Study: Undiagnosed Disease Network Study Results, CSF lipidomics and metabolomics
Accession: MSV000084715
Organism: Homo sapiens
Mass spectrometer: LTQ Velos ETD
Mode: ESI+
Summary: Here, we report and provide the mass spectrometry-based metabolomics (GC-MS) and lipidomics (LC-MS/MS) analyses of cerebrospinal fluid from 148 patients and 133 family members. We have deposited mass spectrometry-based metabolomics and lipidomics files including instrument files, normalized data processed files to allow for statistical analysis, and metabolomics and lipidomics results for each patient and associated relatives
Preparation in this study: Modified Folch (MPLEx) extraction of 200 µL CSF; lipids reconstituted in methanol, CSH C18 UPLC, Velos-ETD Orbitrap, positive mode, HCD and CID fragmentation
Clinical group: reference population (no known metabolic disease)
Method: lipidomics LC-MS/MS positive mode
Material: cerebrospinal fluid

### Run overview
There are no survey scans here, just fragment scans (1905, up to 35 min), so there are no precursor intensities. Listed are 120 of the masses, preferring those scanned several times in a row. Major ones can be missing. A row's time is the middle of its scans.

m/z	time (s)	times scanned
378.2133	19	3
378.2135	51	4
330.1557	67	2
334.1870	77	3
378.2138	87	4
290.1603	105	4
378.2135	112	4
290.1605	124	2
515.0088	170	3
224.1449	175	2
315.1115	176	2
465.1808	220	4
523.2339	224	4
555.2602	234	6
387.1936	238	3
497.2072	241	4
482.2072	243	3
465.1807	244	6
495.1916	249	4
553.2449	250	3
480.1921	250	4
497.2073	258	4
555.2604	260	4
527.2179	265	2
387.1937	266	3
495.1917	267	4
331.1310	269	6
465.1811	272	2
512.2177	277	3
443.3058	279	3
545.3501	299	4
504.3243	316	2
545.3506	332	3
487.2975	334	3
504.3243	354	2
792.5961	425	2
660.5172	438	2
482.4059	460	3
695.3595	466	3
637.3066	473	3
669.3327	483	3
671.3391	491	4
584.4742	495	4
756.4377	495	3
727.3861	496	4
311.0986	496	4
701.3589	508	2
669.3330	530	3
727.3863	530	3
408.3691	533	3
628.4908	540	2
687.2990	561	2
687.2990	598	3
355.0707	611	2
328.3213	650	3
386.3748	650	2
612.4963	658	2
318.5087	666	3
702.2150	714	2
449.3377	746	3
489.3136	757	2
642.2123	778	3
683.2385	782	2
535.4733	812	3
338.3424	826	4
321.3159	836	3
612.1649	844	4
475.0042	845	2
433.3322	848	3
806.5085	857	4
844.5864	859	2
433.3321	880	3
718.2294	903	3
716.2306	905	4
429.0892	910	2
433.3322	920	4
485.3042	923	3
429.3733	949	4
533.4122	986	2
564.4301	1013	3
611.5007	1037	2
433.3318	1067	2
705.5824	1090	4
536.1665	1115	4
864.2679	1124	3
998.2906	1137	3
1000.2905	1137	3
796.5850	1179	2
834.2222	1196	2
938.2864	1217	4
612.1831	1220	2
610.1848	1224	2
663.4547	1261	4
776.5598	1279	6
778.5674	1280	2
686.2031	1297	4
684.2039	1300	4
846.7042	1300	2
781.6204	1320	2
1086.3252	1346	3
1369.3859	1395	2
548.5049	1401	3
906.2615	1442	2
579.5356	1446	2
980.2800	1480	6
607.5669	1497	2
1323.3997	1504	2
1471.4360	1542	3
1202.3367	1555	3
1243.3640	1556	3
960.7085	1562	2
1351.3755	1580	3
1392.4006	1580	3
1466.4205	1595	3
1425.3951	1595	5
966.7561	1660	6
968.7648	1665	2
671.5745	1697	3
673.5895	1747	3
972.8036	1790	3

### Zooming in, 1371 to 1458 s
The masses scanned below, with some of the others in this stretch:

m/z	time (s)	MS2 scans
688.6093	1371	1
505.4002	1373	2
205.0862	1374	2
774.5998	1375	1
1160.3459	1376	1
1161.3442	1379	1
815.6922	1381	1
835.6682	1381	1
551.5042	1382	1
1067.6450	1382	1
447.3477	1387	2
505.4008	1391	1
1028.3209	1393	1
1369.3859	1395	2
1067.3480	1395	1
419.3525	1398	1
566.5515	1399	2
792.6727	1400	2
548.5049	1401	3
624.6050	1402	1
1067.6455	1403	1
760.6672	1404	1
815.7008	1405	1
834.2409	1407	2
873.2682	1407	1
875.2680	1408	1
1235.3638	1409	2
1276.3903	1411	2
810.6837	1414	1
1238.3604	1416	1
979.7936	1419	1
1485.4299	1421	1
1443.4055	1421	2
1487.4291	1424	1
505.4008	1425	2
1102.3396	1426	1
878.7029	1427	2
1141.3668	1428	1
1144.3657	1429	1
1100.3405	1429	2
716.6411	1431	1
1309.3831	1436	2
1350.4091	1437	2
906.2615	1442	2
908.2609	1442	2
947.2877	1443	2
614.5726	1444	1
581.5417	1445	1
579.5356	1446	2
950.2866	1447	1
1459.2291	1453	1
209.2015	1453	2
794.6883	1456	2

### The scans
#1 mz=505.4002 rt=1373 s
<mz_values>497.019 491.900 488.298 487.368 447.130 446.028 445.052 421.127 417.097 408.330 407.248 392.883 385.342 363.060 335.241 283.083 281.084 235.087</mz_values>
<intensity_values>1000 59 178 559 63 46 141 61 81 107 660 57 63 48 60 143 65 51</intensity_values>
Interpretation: Tentative composition C30H53N2O4+. A better scan would help confirm this.

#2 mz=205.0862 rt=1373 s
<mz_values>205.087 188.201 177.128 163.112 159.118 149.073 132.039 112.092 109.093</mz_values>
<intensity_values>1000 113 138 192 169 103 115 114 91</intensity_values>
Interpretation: Tentative composition C12H13O3+. A better scan would help confirm this.

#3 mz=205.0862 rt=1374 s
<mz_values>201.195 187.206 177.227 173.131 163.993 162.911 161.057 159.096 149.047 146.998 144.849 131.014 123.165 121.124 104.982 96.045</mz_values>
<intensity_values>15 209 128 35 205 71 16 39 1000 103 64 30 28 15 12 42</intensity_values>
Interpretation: Likely siloxane background ion. A better scan would help confirm this. (p = 0.93)

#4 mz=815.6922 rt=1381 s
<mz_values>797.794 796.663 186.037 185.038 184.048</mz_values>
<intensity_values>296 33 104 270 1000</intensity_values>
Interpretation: Tentative composition C47H94N2O6P+. What was isolated is the M+2 isotope of that ion.

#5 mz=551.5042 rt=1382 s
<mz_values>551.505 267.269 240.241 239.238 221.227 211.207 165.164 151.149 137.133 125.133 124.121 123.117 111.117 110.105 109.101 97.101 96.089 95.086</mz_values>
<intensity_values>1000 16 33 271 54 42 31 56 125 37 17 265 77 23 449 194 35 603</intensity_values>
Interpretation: Composition C35H67O4+; not identified further. (p = 1.00). Likely class: Glycerolipids.
Assigned peaks:
- 95.086 C7H11+
- 97.101 C7H13+
- 109.101 C8H13+
- 111.117 C8H15+
- 123.117 C9H15+
- 125.133 C9H17+
- 137.133 C10H17+
- 151.149 C11H19+
- 165.164 C12H21+
- 211.207 C14H27O+
- 221.227 C16H29+
- 239.238 C16H31O+
- 551.505 C35H67O4+ precursor

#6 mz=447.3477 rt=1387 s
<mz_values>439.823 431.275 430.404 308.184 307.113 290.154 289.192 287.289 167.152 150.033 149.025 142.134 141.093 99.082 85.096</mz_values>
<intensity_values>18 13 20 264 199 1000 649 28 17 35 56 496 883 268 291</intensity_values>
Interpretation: Tentative composition C28H47O4+. Some main peaks are unassigned, so the spectrum may be mixed.

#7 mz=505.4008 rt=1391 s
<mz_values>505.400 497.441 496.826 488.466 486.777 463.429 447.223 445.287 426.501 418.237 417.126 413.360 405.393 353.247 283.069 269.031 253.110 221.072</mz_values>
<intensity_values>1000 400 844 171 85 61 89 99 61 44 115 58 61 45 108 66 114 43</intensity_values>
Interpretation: Tentative composition C30H53N2O4+. A better scan would help confirm this.

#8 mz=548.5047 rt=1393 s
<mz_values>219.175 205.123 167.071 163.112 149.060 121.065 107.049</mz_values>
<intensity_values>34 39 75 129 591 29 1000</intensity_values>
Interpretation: Likely Irganox 1076, CCCCCCCCCCCCCCCCCCOC(=O)CCc1cc(C(C)(C)C)c(O)c(C(C)(C)C)c1 or a close isomer (C35H62O3, [M+NH4]+). (p = 0.82).
Assigned peaks:
- 107.049 C7H7O+
- 149.060 C9H9O2+
- 163.112 C11H15O+
- 167.071 C9H11O3+

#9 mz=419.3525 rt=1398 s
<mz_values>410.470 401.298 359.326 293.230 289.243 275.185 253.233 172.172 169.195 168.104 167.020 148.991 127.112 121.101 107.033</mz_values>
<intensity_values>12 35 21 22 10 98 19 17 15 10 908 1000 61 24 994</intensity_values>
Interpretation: Tentative composition C27H47O3+. A better scan would help confirm this. Some main peaks are unassigned, so the spectrum may be mixed.

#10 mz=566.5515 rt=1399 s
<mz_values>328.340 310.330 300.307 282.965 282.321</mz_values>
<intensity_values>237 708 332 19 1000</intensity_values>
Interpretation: Composition C36H72NO3+; not identified further. A better scan would help confirm this. Some main peaks are unassigned, so the spectrum may be mixed.

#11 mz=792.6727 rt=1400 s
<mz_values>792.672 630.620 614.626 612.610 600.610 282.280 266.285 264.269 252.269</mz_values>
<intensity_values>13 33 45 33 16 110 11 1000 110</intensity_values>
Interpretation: Likely the lipid HexCer 42:2;O2 (C48H91NO8, [M+H-H2O]+). (p = 0.82).
Assigned peaks:
- 252.269 C17H34N+
- 264.269 C18H34N+
- 282.280 C18H36NO+
- 614.626 C42H80NO+
- 792.672 C48H90NO7+ precursor

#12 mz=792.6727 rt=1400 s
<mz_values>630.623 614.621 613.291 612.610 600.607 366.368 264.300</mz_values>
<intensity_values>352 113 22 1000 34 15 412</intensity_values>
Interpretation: Likely formula C48H91NO8 ([M+H-H2O]+, ion C48H90NO7+). (p = 0.71).
Assigned peaks:
- 612.610 C42H78NO+
- 614.621 C42H80NO+
- 630.623 C42H80NO2+

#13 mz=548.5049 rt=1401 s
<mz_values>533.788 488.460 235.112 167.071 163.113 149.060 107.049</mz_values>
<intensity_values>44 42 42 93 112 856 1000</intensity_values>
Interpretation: Likely Irganox 1076, CCCCCCCCCCCCCCCCCCOC(=O)CCc1cc(C(C)(C)C)c(O)c(C(C)(C)C)c1 or a close isomer (C35H62O3, [M+NH4]+). (p = 0.81).
Assigned peaks:
- 107.049 C7H7O+
- 149.060 C9H9O2+
- 163.113 C11H15O+
- 167.071 C9H11O3+

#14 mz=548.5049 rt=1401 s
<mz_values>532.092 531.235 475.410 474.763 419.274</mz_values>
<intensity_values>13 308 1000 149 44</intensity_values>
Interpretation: Likely Irganox 1076, CCCCCCCCCCCCCCCCCCOC(=O)CCc1cc(C(C)(C)C)c(O)c(C(C)(C)C)c1 or a close isomer (C35H62O3, [M+NH4]+). (p = 0.78). Likely class: Fatty Acyls. A better scan would help confirm this.
Assigned peaks:
- 475.410 C31H55O3+ (C4H11N lost)

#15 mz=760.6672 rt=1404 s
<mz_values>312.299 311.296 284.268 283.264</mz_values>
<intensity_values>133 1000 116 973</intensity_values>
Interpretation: Likely CCCCCCCCCCCCCCCCCC(=O)OCCOCCOCCOCCOCCOC(=O)CCCCCCCCCCCCCCC or a close isomer (C44H86O8, [M+NH4]+). (p = 0.78). Likely class: Glycerolipids.
Assigned peaks:
- 283.264 C18H35O2+
- 311.296 C20H39O2+

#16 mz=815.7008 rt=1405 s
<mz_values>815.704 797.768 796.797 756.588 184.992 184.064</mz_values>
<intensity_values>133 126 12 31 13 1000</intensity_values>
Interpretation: Tentatively the lipid SM 42:1;O2 (C47H96N2O6P, [M]+). (p = 0.67)

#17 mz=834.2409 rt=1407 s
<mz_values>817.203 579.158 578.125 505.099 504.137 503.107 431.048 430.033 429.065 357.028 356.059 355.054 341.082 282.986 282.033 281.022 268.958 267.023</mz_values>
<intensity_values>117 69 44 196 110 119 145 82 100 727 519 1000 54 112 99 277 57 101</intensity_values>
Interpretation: Likely siloxane background ion. A better scan would help confirm this. (p = 0.93)

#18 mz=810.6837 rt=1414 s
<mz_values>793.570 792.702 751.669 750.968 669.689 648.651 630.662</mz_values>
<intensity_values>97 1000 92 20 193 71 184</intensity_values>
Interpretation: Tentative composition C48H92NO8+. A better scan would help confirm this. Some main peaks are unassigned, so the spectrum may be mixed.

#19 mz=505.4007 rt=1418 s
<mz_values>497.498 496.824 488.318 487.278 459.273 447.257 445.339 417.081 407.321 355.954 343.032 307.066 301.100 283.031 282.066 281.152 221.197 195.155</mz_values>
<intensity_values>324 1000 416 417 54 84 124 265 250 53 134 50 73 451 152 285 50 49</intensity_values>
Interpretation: Tentative composition C30H53N2O4+. A better scan would help confirm this. Some main peaks are unassigned, so the spectrum may be mixed.

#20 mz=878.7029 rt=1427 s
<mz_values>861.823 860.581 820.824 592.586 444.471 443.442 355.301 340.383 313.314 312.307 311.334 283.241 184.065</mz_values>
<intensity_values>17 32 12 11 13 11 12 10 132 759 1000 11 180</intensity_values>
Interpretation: Tentative composition C52H97NO7P+. A better scan would help confirm this. (p = 0.80).
Assigned peaks:
- 311.334 C21H43O+

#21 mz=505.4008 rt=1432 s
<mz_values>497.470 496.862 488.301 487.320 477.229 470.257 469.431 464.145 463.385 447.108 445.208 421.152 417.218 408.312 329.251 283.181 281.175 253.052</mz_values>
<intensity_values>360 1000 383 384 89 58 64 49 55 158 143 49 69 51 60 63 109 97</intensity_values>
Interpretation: Tentative composition C30H53N2O4+. A better scan would help confirm this. Some main peaks are unassigned, so the spectrum may be mixed.

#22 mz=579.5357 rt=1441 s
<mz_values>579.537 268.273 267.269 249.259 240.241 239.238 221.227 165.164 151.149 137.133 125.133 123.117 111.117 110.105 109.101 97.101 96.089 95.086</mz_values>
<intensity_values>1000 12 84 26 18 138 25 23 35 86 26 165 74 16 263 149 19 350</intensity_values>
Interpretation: Tentative composition C37H71O4+.
Assigned peaks:
- 95.086 C7H11+
- 97.101 C7H13+
- 109.101 C8H13+
- 111.117 C8H15+
- 123.117 C9H15+
- 125.133 C9H17+
- 137.133 C10H17+
- 151.149 C11H19+
- 165.164 C12H21+
- 221.227 C16H29+
- 239.238 C16H31O+
- 249.259 C18H33+
- 267.269 C18H35O+
- 579.537 C37H71O4+ precursor

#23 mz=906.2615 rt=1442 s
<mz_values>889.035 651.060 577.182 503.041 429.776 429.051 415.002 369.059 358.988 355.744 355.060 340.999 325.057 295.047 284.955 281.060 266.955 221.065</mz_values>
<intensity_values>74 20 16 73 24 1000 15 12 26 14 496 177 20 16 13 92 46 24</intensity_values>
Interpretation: Likely siloxane background ion. A better scan would help confirm this. (p = 0.93)

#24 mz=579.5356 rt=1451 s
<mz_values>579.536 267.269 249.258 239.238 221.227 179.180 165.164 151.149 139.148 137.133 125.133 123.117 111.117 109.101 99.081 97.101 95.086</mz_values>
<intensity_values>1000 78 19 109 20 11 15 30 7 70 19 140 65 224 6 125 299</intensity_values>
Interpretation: Tentative composition C37H71O4+.
Assigned peaks:
- 95.086 C7H11+
- 97.101 C7H13+
- 109.101 C8H13+
- 111.117 C8H15+
- 123.117 C9H15+
- 125.133 C9H17+
- 137.133 C10H17+
- 151.149 C11H19+
- 165.164 C12H21+
- 221.227 C16H29+
- 239.238 C16H31O+
- 249.258 C18H33+
- 267.269 C18H35O+
- 579.536 C37H71O4+ precursor

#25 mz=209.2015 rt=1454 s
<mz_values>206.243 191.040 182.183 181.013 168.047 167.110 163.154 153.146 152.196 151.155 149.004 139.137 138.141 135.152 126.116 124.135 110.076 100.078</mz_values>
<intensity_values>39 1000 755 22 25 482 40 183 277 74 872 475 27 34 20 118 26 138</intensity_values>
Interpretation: Composition C13H25N2+; not identified further. A better scan would help confirm this. Some main peaks are unassigned, so the spectrum may be mixed.

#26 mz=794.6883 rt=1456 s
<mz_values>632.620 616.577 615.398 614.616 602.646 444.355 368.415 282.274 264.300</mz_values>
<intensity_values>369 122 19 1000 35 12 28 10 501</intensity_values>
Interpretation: Composition C48H92NO7+; not identified further. A better scan would help confirm this.

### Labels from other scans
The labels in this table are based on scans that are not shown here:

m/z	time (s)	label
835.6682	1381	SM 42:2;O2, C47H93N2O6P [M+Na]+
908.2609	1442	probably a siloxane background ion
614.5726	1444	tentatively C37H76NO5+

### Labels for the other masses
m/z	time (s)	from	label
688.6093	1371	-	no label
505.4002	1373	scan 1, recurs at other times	tentatively C30H53N2O4+ (perhaps background, or a peak's tail)
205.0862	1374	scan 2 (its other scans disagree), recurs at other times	tentatively C12H13O3+ (perhaps background, or a peak's tail)
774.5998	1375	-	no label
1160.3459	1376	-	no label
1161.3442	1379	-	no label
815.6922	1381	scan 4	perhaps an isotope peak of C47H94N2O6P+
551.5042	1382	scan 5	C35H67O4+
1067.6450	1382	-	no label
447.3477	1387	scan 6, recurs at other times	tentatively C28H47O4+ (the spectrum may be mixed) (perhaps background, or a peak's tail)
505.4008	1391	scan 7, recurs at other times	tentatively C30H53N2O4+ (perhaps background, or a peak's tail)
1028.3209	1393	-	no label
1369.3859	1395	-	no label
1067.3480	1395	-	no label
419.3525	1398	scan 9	tentatively C27H47O3+ (the spectrum may be mixed)
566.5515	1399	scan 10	probably C36H72NO3+ (the spectrum may be mixed)
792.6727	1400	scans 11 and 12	likely HexCer 42:2;O2, C48H91NO8 [M+H-H2O]+
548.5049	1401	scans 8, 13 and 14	likely Irganox 1076 or an isomer, C35H62O3 [M+NH4]+, usually a lab contaminant
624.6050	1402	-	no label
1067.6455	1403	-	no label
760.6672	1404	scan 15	likely CCCCCCCCCCCCCCCCCC(=O)OCCOCCOCCOCCOCCOC(=O)CCCCCCCCCCCCCCC or an isomer, C44H86O8 [M+NH4]+, usually a lab contaminant
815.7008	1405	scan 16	tentatively SM 42:1;O2, C47H96N2O6P [M]+
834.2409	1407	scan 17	probably a siloxane background ion
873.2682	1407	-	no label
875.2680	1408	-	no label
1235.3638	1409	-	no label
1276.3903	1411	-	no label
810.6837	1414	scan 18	tentatively C48H92NO8+ (the spectrum may be mixed)
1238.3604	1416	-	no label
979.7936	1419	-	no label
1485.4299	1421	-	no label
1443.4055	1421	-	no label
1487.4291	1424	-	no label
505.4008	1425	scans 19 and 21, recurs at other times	tentatively C30H53N2O4+ (the spectrum may be mixed) (perhaps background, or a peak's tail)
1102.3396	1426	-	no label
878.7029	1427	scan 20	tentatively C52H97NO7P+
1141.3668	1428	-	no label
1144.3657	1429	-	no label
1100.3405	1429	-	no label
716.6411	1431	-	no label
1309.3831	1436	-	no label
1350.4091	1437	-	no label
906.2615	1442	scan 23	probably a siloxane background ion
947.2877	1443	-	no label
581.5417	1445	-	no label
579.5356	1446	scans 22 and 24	tentatively C37H71O4+
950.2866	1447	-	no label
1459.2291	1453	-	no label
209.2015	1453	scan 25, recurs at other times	probably C13H25N2+ (the spectrum may be mixed) (perhaps background, or a peak's tail)
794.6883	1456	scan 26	probably C48H92NO7+